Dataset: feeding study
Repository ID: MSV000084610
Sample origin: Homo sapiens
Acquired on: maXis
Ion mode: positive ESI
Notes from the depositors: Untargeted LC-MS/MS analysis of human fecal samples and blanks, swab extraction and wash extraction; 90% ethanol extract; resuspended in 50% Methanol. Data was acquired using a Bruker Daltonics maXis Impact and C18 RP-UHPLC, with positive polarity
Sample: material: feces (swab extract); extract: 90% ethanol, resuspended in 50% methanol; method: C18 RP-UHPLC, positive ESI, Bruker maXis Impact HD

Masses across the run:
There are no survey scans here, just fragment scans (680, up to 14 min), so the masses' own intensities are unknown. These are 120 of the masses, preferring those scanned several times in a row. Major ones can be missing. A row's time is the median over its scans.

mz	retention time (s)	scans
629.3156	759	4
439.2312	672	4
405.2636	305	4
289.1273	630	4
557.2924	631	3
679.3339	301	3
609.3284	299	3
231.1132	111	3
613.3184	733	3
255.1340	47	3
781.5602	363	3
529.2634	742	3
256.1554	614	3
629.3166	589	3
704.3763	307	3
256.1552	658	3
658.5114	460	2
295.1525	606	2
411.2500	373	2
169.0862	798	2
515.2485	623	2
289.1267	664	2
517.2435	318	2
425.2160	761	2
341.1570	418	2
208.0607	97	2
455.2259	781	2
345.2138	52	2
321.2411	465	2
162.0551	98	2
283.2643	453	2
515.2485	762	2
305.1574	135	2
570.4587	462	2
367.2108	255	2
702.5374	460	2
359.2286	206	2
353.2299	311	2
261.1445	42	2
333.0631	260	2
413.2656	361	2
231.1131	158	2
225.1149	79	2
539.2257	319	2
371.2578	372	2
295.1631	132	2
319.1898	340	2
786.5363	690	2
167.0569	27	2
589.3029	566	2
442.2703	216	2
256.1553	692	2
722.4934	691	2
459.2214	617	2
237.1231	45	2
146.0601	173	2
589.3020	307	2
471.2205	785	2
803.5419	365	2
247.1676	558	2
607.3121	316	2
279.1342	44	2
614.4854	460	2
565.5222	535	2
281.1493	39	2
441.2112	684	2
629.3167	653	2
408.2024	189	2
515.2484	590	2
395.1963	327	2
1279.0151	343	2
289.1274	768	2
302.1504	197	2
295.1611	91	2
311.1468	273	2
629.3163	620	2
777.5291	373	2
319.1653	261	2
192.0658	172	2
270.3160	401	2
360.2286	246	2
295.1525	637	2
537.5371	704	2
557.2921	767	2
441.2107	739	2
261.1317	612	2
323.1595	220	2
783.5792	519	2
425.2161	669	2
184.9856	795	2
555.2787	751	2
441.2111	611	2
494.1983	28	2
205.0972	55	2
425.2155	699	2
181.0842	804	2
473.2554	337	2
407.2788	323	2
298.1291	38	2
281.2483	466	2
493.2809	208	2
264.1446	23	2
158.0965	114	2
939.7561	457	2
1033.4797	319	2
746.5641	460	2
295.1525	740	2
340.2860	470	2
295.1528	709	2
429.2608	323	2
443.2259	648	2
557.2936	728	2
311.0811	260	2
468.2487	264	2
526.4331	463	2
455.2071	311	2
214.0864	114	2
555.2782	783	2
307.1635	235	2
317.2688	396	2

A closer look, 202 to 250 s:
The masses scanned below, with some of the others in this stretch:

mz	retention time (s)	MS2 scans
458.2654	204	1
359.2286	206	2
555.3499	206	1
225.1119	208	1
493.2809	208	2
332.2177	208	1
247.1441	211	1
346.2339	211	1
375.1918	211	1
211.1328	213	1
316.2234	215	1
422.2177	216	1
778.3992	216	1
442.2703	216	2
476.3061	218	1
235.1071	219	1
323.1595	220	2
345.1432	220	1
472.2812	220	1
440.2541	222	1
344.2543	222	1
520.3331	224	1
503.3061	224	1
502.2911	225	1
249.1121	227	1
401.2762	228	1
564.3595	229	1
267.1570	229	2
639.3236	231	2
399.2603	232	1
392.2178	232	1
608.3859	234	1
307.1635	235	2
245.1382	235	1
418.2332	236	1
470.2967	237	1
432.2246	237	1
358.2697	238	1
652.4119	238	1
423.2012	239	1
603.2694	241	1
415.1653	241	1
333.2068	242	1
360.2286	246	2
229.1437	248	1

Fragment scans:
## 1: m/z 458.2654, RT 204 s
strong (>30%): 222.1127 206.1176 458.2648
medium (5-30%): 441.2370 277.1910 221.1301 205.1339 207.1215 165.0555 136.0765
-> Ion C25H36N3O5+, likely [M+H]+ of C25H35N3O5; structure open. (p = 0.95). Class: Phenols.
Peak assignments:
  136.0765 C8H10NO+
  165.0555 C9H9O3+
  205.1339 C12H17N2O+
  206.1176 C12H16NO2+
  221.1301 C12H17N2O2+
  222.1127 C12H16NO3+
  277.1910 C16H25N2O2+ (C9H11NO3 lost)
  441.2370 C25H33N2O5+ (NH3 lost)
  458.2648 C25H36N3O5+ precursor

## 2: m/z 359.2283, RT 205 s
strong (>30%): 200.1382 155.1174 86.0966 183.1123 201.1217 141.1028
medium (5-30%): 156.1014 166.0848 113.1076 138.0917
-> Tentatively Asn-Ile-Leu, CCC(C)C(NC(=O)C(N)CC(N)=O)C(=O)NC(CC(C)C)C(=O)O or a related isomer (C16H30N4O5, [M+H]+). (p = 0.52). Class: Polypeptides.
Peak assignments:
  86.0966 C5H12N+
  113.1076 C6H13N2+
  138.0917 C8H12NO+
  141.1028 C7H13N2O+
  155.1174 C8H15N2O+
  156.1014 C8H14NO2+
  183.1123 C9H15N2O2+ (C7H16N2O3 lost)
  200.1382 C9H18N3O2+ (C7H13NO3 lost)

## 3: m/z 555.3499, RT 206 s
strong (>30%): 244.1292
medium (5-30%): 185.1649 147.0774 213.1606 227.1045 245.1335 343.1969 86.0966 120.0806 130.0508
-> Ion C26H47N6O7+, likely [M+H]+ of C26H46N6O7; structure open. (p = 0.95). Class: Polypeptides.
Peak assignments:
  86.0966 C5H12N+
  120.0806 C8H10N+
  130.0508 C5H8NO3+
  147.0774 C5H11N2O3+
  185.1649 C10H21N2O+
  213.1606 C11H21N2O2+
  244.1292 C10H18N3O4+

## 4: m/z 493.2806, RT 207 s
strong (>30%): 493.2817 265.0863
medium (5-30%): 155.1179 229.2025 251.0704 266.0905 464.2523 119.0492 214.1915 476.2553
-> Tentatively O=C1C2c3cc(ccc3OC2c2ccc(O)cc2)C2CC(O)=NCCCN1CCCCNCCCN2 or a related isomer (C28H36N4O4, [M+H]+). (p = 0.51).
Structure candidates for C28H36N4O4 [M+H]+, most likely first:
  35% O=C1C2c3cc(ccc3OC2c2ccc(O)cc2)C2CC(O)=NCCCN1CCCCNCCCN2
  12% O=C1CC2NCCCNCCCCN(CCCN1)C(=O)C=Cc1ccc(O)c(c1)Oc1ccc2cc1
  11% O=C1CC2NCCCNCCCCN(CCCN1)C(=O)C1c3c(cccc32)OC1c1ccc(O)cc1
  6% O=C1CC2NCCCCNCCCN(CCCN1)C(=O)C1c3cc2ccc3OC1c1ccc(O)cc1
  36% none of these
Peak assignments:
  119.0492 C8H7O+
  155.1179 C8H15N2O+
  214.1915 C11H24N3O+
  229.2025 C11H25N4O+
  251.0704 C16H11O3+
  265.0863 C17H13O3+
  464.2523 C27H34N3O4+ (CH3N lost)
  476.2553 C28H34N3O4+ (NH3 lost)
  493.2817 C28H37N4O4+ precursor

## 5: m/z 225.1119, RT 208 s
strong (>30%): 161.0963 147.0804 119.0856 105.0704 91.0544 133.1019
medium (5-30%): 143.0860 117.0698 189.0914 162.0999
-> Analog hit: 8-hydroxy-4-(propan-2-ylidene)-10-oxatricyclo[7.2.1.01,5]dodecane-8-carboxylic acid | CC(C)=C1CCC23COC(C2)C(O)(C(=O)O)CCC13 | [M+H]+ | delta -42.0470 | -C3H6. Likely C12H16O4, observed as [M+H]+. Treat the relationship as a lead only.
Peak assignments:
  91.0544 C7H7+ (C5H10O4 lost)
  105.0704 C8H9+ (C4H8O4 lost)
  117.0698 C9H9+ (C3H8O4 lost)
  119.0856 C9H11+ (C3H6O4 lost)
  133.1019 C10H13+ (C2H4O4 lost)
  143.0860 C11H11+
  147.0804 C10H11O+ (C2H6O3 lost)
  161.0963 C11H13O+ (CH2O2 + H2O lost)
  189.0914 C12H13O2+ (2 H2O lost)

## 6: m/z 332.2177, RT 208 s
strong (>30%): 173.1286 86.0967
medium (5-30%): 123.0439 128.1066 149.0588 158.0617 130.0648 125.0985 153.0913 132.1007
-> Ion C15H30N3O5+, likely [M+H]+ of C15H29N3O5; structure open. This scan alone may not settle the call. (p = 0.73).
Structure candidates for C15H29N3O5 [M+H]+, most likely first:
  17% Ser-Ile-Ile, CCC(C)C(NC(=O)C(NC(=O)C(N)CO)C(C)CC)C(=O)O
  6% Ser-Leu-Leu, CC(C)CC(NC(=O)C(CC(C)C)NC(=O)C(N)CO)C(=O)O
  6% Ser-Ile-Leu, CCC(C)C(NC(=O)C(N)CO)C(=O)NC(CC(C)C)C(=O)O
  5% Thr-Val-Leu, CC(C)CC(NC(=O)C(NC(=O)C(N)C(C)O)C(C)C)C(=O)O
  5% Thr-Val-Ile, CCC(C)C(NC(=O)C(NC(=O)C(N)C(C)O)C(C)C)C(=O)O
  61% none of these
Peak assignments:
  86.0967 C5H12N+
  128.1066 C7H14NO+
  130.0648 C9H8N+
  153.0913 C9H13O2+ (C6H17N3O3 lost)
  173.1286 C8H17N2O2+ (C7H13NO3 lost)

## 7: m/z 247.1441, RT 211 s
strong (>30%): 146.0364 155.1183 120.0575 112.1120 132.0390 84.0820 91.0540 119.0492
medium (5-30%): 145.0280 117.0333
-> Formula candidates: C14H19N2O2+ 0.63. If C14H19N2O2+: peaks explained: 155.1183 C8H15N2O+, 145.0280 C9H5O2+, 119.0492 C8H7O+, 117.0333 C8H5O+, 112.1120 C7H14N+, 91.0540 C7H7+, 84.0820 C5H10N+.

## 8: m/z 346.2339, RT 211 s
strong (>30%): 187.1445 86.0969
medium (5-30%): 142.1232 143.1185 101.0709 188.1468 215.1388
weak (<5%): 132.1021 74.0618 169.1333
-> Tentatively Thr-Ile-Leu, CCC(C)C(NC(=O)C(N)C(C)O)C(=O)NC(CC(C)C)C(=O)O or a related isomer (C16H31N3O5, [M+H]+). (p = 0.51). Class: Polypeptides.
Structure candidates for C16H31N3O5 [M+H]+, most likely first:
  8% Thr-Ile-Leu, CCC(C)C(NC(=O)C(N)C(C)O)C(=O)NC(CC(C)C)C(=O)O
  5% Thr-Ile-Ile, CCC(C)C(NC(=O)C(NC(=O)C(N)C(C)O)C(C)CC)C(=O)O
  5% Thr-Leu-Leu, CC(C)CC(NC(=O)C(CC(C)C)NC(=O)C(N)C(C)O)C(=O)O
  4% Thr-Leu-Ile, CCC(C)C(NC(=O)C(CC(C)C)NC(=O)C(N)C(C)O)C(=O)O
  78% none of these
Peak assignments:
  86.0969 C5H12N+
  101.0709 C4H9N2O+
  132.1021 C6H14NO2+
  142.1232 C8H16NO+
  143.1185 C7H15N2O+
  169.1333 C9H17N2O+ (C7H15NO4 lost)
  187.1445 C9H19N2O2+ (C7H13NO3 lost)
  215.1388 C10H19N2O3+ (C6H13NO2 lost)

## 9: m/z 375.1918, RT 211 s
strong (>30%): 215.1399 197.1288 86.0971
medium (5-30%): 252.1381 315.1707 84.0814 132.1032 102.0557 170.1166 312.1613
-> Best ion formula, uncertain: C20H27N2O5+. (p = 0.72).
Peak assignments:
  84.0814 C5H10N+
  86.0971 C5H12N+
  102.0557 C4H8NO2+
  132.1032 C6H14NO2+
  170.1166 C9H16NO2+
  197.1288 C10H17N2O2+ (C10H10O3 lost)
  215.1399 C10H19N2O3+ (C10H8O2 lost)
  252.1381 C17H18NO+ (C3H9NO4 lost)
  312.1613 C19H22NO3+ (CH5NO2 lost)
  315.1707 C18H23N2O3+ (C2H4O2 lost)

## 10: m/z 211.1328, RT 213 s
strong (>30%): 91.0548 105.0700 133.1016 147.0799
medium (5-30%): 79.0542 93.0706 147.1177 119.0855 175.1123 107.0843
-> Ion C12H19O3+, likely [M+H]+ of C12H18O3; structure open. (p = 0.76).
Structure candidates for C12H18O3 [M+H]+, most likely first:
  16% Jasmonic acid, CCC=CCC1C(=O)CCC1CC(=O)O
  84% none of these
Peak assignments:
  79.0542 C6H7+ (C6H12O3 lost)
  91.0548 C7H7+ (C5H12O3 lost)
  93.0706 C7H9+ (C5H10O3 lost)
  105.0700 C8H9+ (C4H10O3 lost)
  107.0843 C8H11+ (C4H8O3 lost)
  119.0855 C9H11+ (C3H8O3 lost)
  133.1016 C10H13+ (C2H6O3 lost)
  147.0799 C10H11O+
  147.1177 C11H15+ (CH2O2 + H2O lost)
  175.1123 C12H15O+ (2 H2O lost)

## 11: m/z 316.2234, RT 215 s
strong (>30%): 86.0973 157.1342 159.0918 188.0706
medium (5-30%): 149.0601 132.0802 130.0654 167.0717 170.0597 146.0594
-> Best ion formula, uncertain: C15H30N3O4+. (p = 0.71).
Peak assignments:
  86.0973 C5H12N+
  130.0654 C9H8N+
  132.0802 C9H10N+
  146.0594 C9H8NO+
  149.0601 C9H9O2+
  157.1342 C8H17N2O+ (C7H13NO3 lost)
  159.0918 C10H11N2+
  167.0717 C9H11O3+
  170.0597 C11H8NO+

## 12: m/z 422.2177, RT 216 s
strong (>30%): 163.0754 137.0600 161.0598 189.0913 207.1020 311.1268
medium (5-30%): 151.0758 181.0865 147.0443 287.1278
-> Ion C22H32NO7+, likely [M+NH4]+ of C22H28O7; structure open. (p = 0.98).
Peak assignments:
  147.0443 C9H7O2+
  151.0758 C9H11O2+
  161.0598 C10H9O2+
  163.0754 C10H11O2+
  181.0865 C10H13O3+
  189.0913 C12H13O2+
  207.1020 C12H15O3+
  287.1278 C17H19O4+ (C5H13NO3 lost)
  311.1268 C19H19O4+

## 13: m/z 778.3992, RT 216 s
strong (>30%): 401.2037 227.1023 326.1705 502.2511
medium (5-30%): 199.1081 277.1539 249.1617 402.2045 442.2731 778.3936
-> Ion C36H56N7O12+, likely [M+H]+ of C36H55N7O12; structure open. (p = 0.94). Class: Polypeptides.
Peak assignments:
  199.1081 C9H15N2O3+
  227.1023 C10H15N2O4+
  249.1617 C14H21N2O2+
  277.1539 C15H21N2O3+
  778.3936 C36H56N7O12+ precursor

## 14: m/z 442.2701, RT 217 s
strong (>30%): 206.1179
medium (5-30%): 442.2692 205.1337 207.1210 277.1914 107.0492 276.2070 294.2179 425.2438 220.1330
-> Ion C25H36N3O4+, likely [M+H]+ of C25H35N3O4; structure open. (p = 0.88).
Structure candidates for C25H35N3O4 [M+H]+, most likely first:
  11% NCCCCN(CCCNC(=O)CCc1ccc(O)cc1)C(=O)CCc1ccc(O)cc1 (in silico)
  5% O=C(CCc1ccc(O)cc1)NCCCCNCCCNC(=O)CCc1ccc(O)cc1 (in silico)
  84% none of these
Peak assignments:
  107.0492 C7H7O+
  205.1337 C12H17N2O+
  206.1179 C12H16NO2+
  220.1330 C13H18NO2+
  276.2070 C16H26N3O+ (C9H10O3 lost)
  277.1914 C16H25N2O2+ (C9H11NO2 lost)
  294.2179 C16H28N3O2+ (C9H8O2 lost)
  425.2438 C25H33N2O4+ (NH3 lost)
  442.2692 C25H36N3O4+ precursor

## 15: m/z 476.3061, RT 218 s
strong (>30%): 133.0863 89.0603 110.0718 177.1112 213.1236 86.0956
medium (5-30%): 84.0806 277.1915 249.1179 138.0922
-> Best ion formula, uncertain: C20H46NO11+. (p = 0.66).
Peak assignments:
  89.0603 C4H9O2+
  133.0863 C6H13O3+
  177.1112 C8H17O4+

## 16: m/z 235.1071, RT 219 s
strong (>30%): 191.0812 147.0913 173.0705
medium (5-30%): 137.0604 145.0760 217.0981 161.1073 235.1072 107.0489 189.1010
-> [M+H]+ of C12H14N2O3; best candidate, uncertain: 4-(2-hydroxyethyl)-6,7-dimethyl-1H-quinoxaline-2,3-dione, Cc1cc2[nH]c(=O)c(=O)n(CCO)c2cc1C. (p = 0.56).
Structure candidates for C12H14N2O3 [M+H]+, most likely first:
  56% 4-(2-hydroxyethyl)-6,7-dimethyl-1H-quinoxaline-2,3-dione, Cc1cc2[nH]c(=O)c(=O)n(CCO)c2cc1C
  44% none of these
Peak assignments:
  107.0489 C7H7O+ (C5H8N2O2 lost)
  145.0760 C9H9N2+ (C3H6O3 lost)
  147.0913 C9H11N2+ (C3H4O3 lost)
  161.1073 C10H13N2+ (C2H2O3 lost)
  173.0705 C10H9N2O+ (C2H6O2 lost)
  189.1010 C11H13N2O+ (CH2O2 lost)
  191.0812 C10H11N2O2+ (C2H4O lost)
  217.0981 C12H13N2O2+ (H2O lost)
  235.1072 C12H15N2O3+ precursor

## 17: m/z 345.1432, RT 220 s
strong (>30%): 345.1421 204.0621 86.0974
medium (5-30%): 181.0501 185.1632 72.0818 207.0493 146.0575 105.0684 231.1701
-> Small ions: 86.0974 C5H12N+, 72.0818 C4H10N+. Often a marker: 86.0974 (leucine or isoleucine immonium); isomers are possible.

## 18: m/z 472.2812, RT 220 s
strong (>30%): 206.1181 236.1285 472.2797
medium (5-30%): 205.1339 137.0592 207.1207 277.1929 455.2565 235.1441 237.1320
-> Best ion formula, uncertain: C26H38N3O5+. (p = 0.64).
Structure candidates for C26H37N3O5 [M+H]+, most likely first:
  7% COc1cc(CCC(=O)NCCCN(CCCCN)C(=O)CCc2ccc(O)cc2)ccc1O (in silico)
  3% COc1cc(CCC(=O)NCCCCNCCCNC(=O)CCc2ccc(O)cc2)ccc1O (in silico)
  90% none of these
Peak assignments:
  205.1339 C12H17N2O+
  206.1181 C12H16NO2+
  235.1441 C13H19N2O2+
  236.1285 C13H18NO3+
  277.1929 C16H25N2O2+ (C10H13NO3 lost)
  455.2565 C26H35N2O5+ (NH3 lost)
  472.2797 C26H38N3O5+ precursor

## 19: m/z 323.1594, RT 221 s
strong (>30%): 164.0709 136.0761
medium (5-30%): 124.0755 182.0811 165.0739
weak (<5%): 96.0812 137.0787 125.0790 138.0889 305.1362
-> The ion is C16H23N2O5+. (p = 0.98).
Peak assignments:
  124.0755 C7H10NO+ (C9H13NO4 lost)
  136.0761 C8H10NO+ (C8H13NO4 lost)
  164.0709 C9H10NO2+ (C7H13NO3 lost)
  182.0811 C9H12NO3+ (C7H11NO2 lost)

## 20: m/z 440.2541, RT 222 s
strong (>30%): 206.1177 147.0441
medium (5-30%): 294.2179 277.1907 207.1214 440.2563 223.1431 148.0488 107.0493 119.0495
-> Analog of Dicoumaroyl Spermidine (O=C(C=Cc1ccc(O)cc1)NCCCCNCCCNC(=O)C=Cc1ccc(O)cc1); mass difference +2.0157, +H2. That gives C25H33N3O4 ([M+H]+). Suggests two more hydrogens (a reduced form). The scaffold is a hypothesis.
Peak assignments:
  119.0495 C8H7O+
  147.0441 C9H7O2+
  206.1177 C12H16NO2+
  223.1431 C12H19N2O2+
  277.1907 C16H25N2O2+ (C9H9NO2 lost)
  294.2179 C16H28N3O2+ (C9H6O2 lost)
  440.2563 C25H34N3O4+ precursor

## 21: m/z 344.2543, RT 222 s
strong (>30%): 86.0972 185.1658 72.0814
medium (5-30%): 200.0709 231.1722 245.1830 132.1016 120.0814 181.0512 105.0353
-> Best ion formula, uncertain: C17H34N3O4+. This scan alone may not settle the call. (p = 0.82).
Structure candidates for C17H33N3O4 [M+H]+, most likely first:
  11% Leu-Val-Ile, CCC(C)C(NC(=O)C(NC(=O)C(N)CC(C)C)C(C)C)C(=O)O
  4% Ile-Val-Leu, CCC(C)C(N)C(=O)NC(C(=O)NC(CC(C)C)C(=O)O)C(C)C
  4% Leu-Val-Leu, CC(C)CC(N)C(=O)NC(C(=O)NC(CC(C)C)C(=O)O)C(C)C
  81% none of these
Peak assignments:
  72.0814 C4H10N+
  86.0972 C5H12N+
  120.0814 C8H10N+
  132.1016 C6H14NO2+
  181.0512 C9H9O4+
  185.1658 C10H21N2O+ (C7H13NO3 lost)
  231.1722 C11H23N2O3+ (C6H11NO lost)

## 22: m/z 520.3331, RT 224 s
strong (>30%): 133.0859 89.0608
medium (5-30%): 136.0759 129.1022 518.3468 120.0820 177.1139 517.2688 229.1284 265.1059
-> Best ion formula, uncertain: C22H50NO12+. (p = 0.76). Class: Organooxygen compounds.
Peak assignments:
  89.0608 C4H9O2+
  133.0859 C6H13O3+
  265.1059 C14H17O5+

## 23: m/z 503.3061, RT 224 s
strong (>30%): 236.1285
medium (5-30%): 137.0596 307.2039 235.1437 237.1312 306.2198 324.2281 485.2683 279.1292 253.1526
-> The ion is C22H47O12+. This scan alone may not settle the call. Some main peaks are unassigned, so the spectrum may be mixed.

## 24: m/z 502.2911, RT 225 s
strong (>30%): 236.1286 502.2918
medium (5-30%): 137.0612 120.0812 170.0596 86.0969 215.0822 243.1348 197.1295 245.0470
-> Best ion formula, uncertain: C27H40N3O6+. (p = 0.54).
Peak assignments:
  86.0969 C5H12N+
  120.0812 C8H10N+
  170.0596 C11H8NO+
  197.1295 C10H17N2O2+
  215.0822 C12H11N2O2+
  236.1286 C13H18NO3+
  243.1348 C11H19N2O4+
  502.2918 C27H40N3O6+ precursor

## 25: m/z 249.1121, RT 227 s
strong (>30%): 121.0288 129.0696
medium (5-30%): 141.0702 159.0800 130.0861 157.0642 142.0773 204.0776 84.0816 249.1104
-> Level 4: C14H17O4+.
Peak assignments:
  121.0288 C7H5O2+ (C7H12O2 lost)
  129.0696 C10H9+ (C4H8O4 lost)
  141.0702 C11H9+ (C3H8O4 lost)
  157.0642 C11H9O+ (C3H8O3 lost)
  159.0800 C11H11O+ (C3H6O3 lost)
  249.1104 C14H17O4+ precursor

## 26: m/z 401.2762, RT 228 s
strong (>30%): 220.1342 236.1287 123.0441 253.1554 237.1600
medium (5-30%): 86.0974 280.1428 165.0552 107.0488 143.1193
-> Best ion formula, uncertain: C19H37N4O5+. This scan alone may not settle the call. (p = 0.60).
Peak assignments:
  86.0974 C5H12N+
  107.0488 C7H7O+
  143.1193 C7H15N2O+
  165.0552 C9H9O3+
  220.1342 C13H18NO2+
  237.1600 C13H21N2O2+ (C6H16N2O3 lost)
  253.1554 C13H21N2O3+ (C6H16N2O2 lost)

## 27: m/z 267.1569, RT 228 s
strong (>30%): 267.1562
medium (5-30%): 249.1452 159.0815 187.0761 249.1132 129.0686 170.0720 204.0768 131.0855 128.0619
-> Losses from the precursor: H2O to 249.1452. Small ions: 131.0855 C10H11+.

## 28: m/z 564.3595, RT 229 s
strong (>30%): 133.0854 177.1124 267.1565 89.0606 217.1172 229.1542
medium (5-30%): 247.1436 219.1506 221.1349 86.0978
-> Best ion formula, uncertain: C24H54NO13+. (p = 0.61).
Peak assignments:
  89.0606 C4H9O2+
  133.0854 C6H13O3+
  177.1124 C8H17O4+

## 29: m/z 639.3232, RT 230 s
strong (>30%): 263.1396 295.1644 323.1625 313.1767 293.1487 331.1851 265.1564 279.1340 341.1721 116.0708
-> Best ion formula, uncertain: C30H47N4O11+. (p = 0.64).
Structure candidates for C30H46N4O11 [M+H]+, most likely first:
  14% CC(C)CC(NC(=O)C(NCC(=O)C(O)C(O)C(O)CO)C(C)O)C(=O)NC(Cc1ccccc1)C(=O)N1CCCC1C(=O)O (in silico)
  86% none of these
Peak assignments:
  116.0708 C5H10NO2+
  263.1396 C14H19N2O3+
  265.1564 C14H21N2O3+
  279.1340 C14H19N2O4+
  293.1487 C15H21N2O4+
  295.1644 C15H23N2O4+
  313.1767 C15H25N2O5+
  341.1721 C16H25N2O6+

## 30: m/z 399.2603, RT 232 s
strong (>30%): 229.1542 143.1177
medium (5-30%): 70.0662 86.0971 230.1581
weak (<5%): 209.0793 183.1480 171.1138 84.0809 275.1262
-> Ion C19H35N4O5+, likely [M+H]+ of C19H34N4O5; structure open. (p = 0.94).
Structure candidates for C19H34N4O5 [M+H]+, most likely first:
  18% CCC(C)C(NC(=O)C1CCCN1C(=O)C(NC(=O)C(C)N)C(C)C)C(=O)O
  3% CCC(C)C(NC(=O)C1CCCN1C(=O)C(NC(=O)CN)C(C)CC)C(=O)O (in silico)
  79% none of these
Peak assignments:
  70.0662 C4H8N+
  86.0971 C5H12N+
  143.1177 C7H15N2O+
  229.1542 C11H21N2O3+ (C8H14N2O2 lost)

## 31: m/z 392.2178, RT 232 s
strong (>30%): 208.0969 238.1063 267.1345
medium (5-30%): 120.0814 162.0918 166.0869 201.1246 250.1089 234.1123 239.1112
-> Small ions: 120.0814 C8H10N+. Often a marker: 120.0814 (phenylalanine immonium); isomers are possible. Formula candidates: C20H30N3O5+ 0.22.

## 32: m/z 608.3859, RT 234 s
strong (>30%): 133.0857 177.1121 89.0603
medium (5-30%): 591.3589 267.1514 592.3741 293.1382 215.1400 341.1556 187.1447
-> Best structure, with high confidence: HO-PEG13-OH, OCCOCCOCCOCCOCCOCCOCCOCCOCCOCCOCCOCCOCCO (C26H54O14, [M+NH4]+). (p = 1.00). Class: Organooxygen compounds.
Structure candidates for C26H54O14 [M+NH4]+, most likely first:
  100% HO-PEG13-OH, OCCOCCOCCOCCOCCOCCOCCOCCOCCOCCOCCOCCOCCO
  0% none of these
Peak assignments:
  89.0603 C4H9O2+ (piece *CCOCCO)
  133.0857 C6H13O3+ (piece *CCOCCOCCO)
  177.1121 C8H17O4+ (piece *CCOCCOCCOCCO)
  293.1382 C16H21O5+
  591.3589 C26H55O14+ (NH3 lost)

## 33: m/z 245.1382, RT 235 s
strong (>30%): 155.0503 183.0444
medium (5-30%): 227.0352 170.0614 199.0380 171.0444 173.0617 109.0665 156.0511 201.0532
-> Unassigned.

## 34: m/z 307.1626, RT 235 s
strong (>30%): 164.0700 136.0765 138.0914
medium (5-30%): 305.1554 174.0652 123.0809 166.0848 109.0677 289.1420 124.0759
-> Best ion formula, uncertain: C14H24N2NaO4+. (p = 0.52).
Peak assignments:
  124.0759 C7H10NO+ (C7H14NNaO3 lost)
  136.0765 C8H10NO+ (C6H14NNaO3 lost)
  138.0914 C8H12NO+ (C6H12NNaO3 lost)
  164.0700 C9H10NO2+
  166.0848 C7H13NNaO2+ (C7H11NO2 lost)

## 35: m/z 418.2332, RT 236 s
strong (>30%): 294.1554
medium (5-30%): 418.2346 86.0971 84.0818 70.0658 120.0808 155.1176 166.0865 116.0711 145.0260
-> Small ions: 120.0808 C8H10N+, 116.0711 C5H10NO2+, 86.0971 C5H12N+, 84.0818 C5H10N+, 70.0658 C4H8N+. Often a marker: 86.0971 (leucine or isoleucine immonium); isomers are possible. Formula candidates: C22H32N3O5+ 0.20.

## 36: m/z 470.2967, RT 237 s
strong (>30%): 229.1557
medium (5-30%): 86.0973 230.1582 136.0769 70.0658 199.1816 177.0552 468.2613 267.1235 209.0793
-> Best ion formula, uncertain: C22H40N5O6+. (p = 0.63).
Structure candidates for C22H39N5O6 [M+H]+, most likely first:
  12% CCC(C)C(NC(=O)C1CCCN1C(=O)C(CCC(N)=O)NC(=O)C(N)CC(C)C)C(=O)O
  6% Gln-Leu-Leu-Pro, CC(C)CC(NC(=O)C(N)CCC(N)=O)C(=O)NC(CC(C)C)C(=O)N1CCCC1C(=O)O
  4% CCC(C)C(N)C(=O)NC(CCC(N)=O)C(=O)N1CCCC1C(=O)NC(C(=O)O)C(C)CC (in silico)
  78% none of these
Peak assignments:
  70.0658 C4H8N+
  86.0973 C5H12N+
  136.0769 C8H10NO+
  177.0552 C10H9O3+
  199.1816 C11H23N2O+
  229.1557 C11H21N2O3+
  267.1235 C14H19O5+

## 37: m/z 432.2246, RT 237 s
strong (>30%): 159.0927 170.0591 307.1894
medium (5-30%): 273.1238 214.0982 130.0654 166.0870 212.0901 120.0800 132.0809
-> Best ion formula, uncertain: C21H30N5O5+. This scan alone may not settle the call. (p = 0.68).
Peak assignments:
  120.0800 C8H10N+
  130.0654 C9H8N+
  132.0809 C9H10N+
  159.0927 C10H11N2+
  166.0870 C9H12NO2+
  214.0982 C12H12N3O+
  273.1238 C15H17N2O3+ (C6H13N3O2 lost)

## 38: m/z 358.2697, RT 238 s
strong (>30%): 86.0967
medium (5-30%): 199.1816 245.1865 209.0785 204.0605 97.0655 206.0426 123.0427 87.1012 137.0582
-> Ion C18H36N3O4+, likely [M+H]+ of C18H35N3O4; structure open. This scan alone may not settle the call. (p = 0.89).
Structure candidates for C18H35N3O4 [M+H]+, most likely first:
  13% Leu-leu-leu, CC(C)CC(N)C(=O)NC(CC(C)C)C(=O)NC(CC(C)C)C(=O)O
  3% Ile-Ile-Ile, CCC(C)C(N)C(=O)NC(C(=O)NC(C(=O)O)C(C)CC)C(C)CC
  84% none of these
Peak assignments:
  86.0967 C5H12N+
  97.0655 C6H9O+
  199.1816 C11H23N2O+ (C7H13NO3 lost)
  245.1865 C12H25N2O3+ (C6H11NO lost)

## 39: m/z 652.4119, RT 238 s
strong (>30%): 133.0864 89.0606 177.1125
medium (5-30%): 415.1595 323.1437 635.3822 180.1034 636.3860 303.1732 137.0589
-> Likely HO-PEG14-OH, OCCOCCOCCOCCOCCOCCOCCOCCOCCOCCOCCOCCOCCOCCO (C28H58O15, [M+NH4]+). (p = 0.79).
Structure candidates for C28H58O15 [M+NH4]+, most likely first:
  79% HO-PEG14-OH, OCCOCCOCCOCCOCCOCCOCCOCCOCCOCCOCCOCCOCCOCCO
  21% none of these
Peak assignments:
  89.0606 C4H9O2+ (piece *CCOCCO)
  133.0864 C6H13O3+ (piece *CCOCCOCCO)
  177.1125 C8H17O4+ (piece *CCOCCOCCOCCO)
  180.1034 C10H14NO2+
  303.1732 C22H23O+
  635.3822 C28H59O15+ (NH3 lost)
  636.3860 C27H58NO15+ (CH4 lost)

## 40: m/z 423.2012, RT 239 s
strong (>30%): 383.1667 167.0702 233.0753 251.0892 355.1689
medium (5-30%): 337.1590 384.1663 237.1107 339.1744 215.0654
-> The ion is C22H31O8+. This scan alone may not settle the call.

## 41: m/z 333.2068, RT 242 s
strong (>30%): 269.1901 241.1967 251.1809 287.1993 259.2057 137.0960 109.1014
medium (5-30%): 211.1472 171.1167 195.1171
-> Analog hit: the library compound | C=CC1(C)CC(O)C2(CCC3C(C)(C(=O)O)CCCC3(C)C2=O)C1 | [M+H]+ | delta -2.0157 | -H2. So [M+H]+ of C20H28O4. Treat the relationship as a lead only.
Peak assignments:
  109.1014 C8H13+
  137.0960 C9H13O+ (C11H16O3 lost)
  171.1167 C13H15+ (C7H14O4 lost)
  211.1472 C16H19+ (C4H10O4 lost)
  241.1967 C18H25+ (C2H4O4 lost)
  251.1809 C19H23+
  269.1901 C19H25O+ (CH2O2 + H2O lost)
  287.1993 C19H27O2+ (CH2O2 lost)

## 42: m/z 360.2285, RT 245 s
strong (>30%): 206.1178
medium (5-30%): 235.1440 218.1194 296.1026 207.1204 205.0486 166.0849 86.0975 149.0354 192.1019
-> Best ion formula, uncertain: C20H30N3O3+. (p = 0.73).
Peak assignments:
  86.0975 C5H12N+
  149.0354 C7H5N2O2+
  192.1019 C11H14NO2+ (C9H16N2O lost)
  206.1178 C12H16NO2+ (C8H14N2O lost)
  218.1194 C13H16NO2+ (C7H14N2O lost)
  235.1440 C13H19N2O2+ (C7H11NO lost)

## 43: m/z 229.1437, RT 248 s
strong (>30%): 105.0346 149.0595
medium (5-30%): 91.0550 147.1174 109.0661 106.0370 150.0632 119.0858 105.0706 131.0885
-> Ion C12H21O4+, likely [M+H]+ of C12H20O4; structure open. (p = 0.86).
Peak assignments:
  91.0550 C7H7+
  105.0346 C7H5O+
  105.0706 C8H9+
  109.0661 C7H9O+ (C5H12O3 lost)
  119.0858 C9H11+
  147.1174 C11H15+
  149.0595 C9H9O2+

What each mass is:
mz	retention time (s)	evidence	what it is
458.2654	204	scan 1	probably C25H35N3O5 [M+H]+
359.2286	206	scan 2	tentatively Asn-Ile-Leu or an isomer, C16H30N4O5 [M+H]+
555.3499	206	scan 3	probably C26H46N6O7 [M+H]+
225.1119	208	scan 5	probably C12H16O4 [M+H]+
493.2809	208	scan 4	tentatively O=C1C2c3cc(ccc3OC2c2ccc(O)cc2)C2CC(O)=NCCCN1CCCCNCCCN2 or an isomer, C28H36N4O4 [M+H]+
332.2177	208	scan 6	probably C15H29N3O5 [M+H]+
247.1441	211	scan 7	no label
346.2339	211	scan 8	tentatively Thr-Ile-Leu or an isomer, C16H31N3O5 [M+H]+
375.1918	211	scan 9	tentatively C20H27N2O5+
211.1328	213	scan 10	probably C12H18O3 [M+H]+
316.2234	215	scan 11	tentatively C15H30N3O4+
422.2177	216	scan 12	probably C22H28O7 [M+NH4]+
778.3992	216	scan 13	probably C36H55N7O12 [M+H]+
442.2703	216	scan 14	probably C25H35N3O4 [M+H]+
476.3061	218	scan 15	tentatively C20H46NO11+, in a PEG-type series, so probably a contaminant
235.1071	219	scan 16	tentatively 4-(2-hydroxyethyl)-6,7-dimethyl-1H-quinoxaline-2,3-dione, C12H14N2O3 [M+H]+
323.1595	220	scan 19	C16H23N2O5+
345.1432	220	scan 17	no label
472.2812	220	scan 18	tentatively C26H38N3O5+
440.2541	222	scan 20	probably C25H33N3O4 [M+H]+
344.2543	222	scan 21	tentatively C17H34N3O4+
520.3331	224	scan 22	tentatively C22H50NO12+, in a PEG-type series, so probably a contaminant
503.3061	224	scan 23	probably C22H47O12+ (the spectrum may be mixed)
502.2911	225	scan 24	tentatively C27H40N3O6+
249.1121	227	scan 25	C14H17O4+
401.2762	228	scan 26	tentatively C19H37N4O5+
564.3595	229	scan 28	tentatively C24H54NO13+, in a PEG-type series, so probably a contaminant
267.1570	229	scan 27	no label
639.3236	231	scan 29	tentatively C30H47N4O11+
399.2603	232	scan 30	probably C19H34N4O5 [M+H]+
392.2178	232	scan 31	no label
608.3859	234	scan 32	HO-PEG13-OH, C26H54O14 [M+NH4]+, usually a lab contaminant
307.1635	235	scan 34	tentatively C14H24N2NaO4+
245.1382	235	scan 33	no label
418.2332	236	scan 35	no label
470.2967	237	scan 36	tentatively C22H40N5O6+
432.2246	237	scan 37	tentatively C21H30N5O5+
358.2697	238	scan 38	probably C18H35N3O4 [M+H]+
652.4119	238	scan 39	likely HO-PEG14-OH, C28H58O15 [M+NH4]+, usually a lab contaminant
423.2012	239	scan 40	probably C22H31O8+
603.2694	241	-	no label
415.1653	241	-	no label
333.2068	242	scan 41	probably C20H28O4 [M+H]+
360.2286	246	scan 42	tentatively C20H30N3O3+
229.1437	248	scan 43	probably C12H20O4 [M+H]+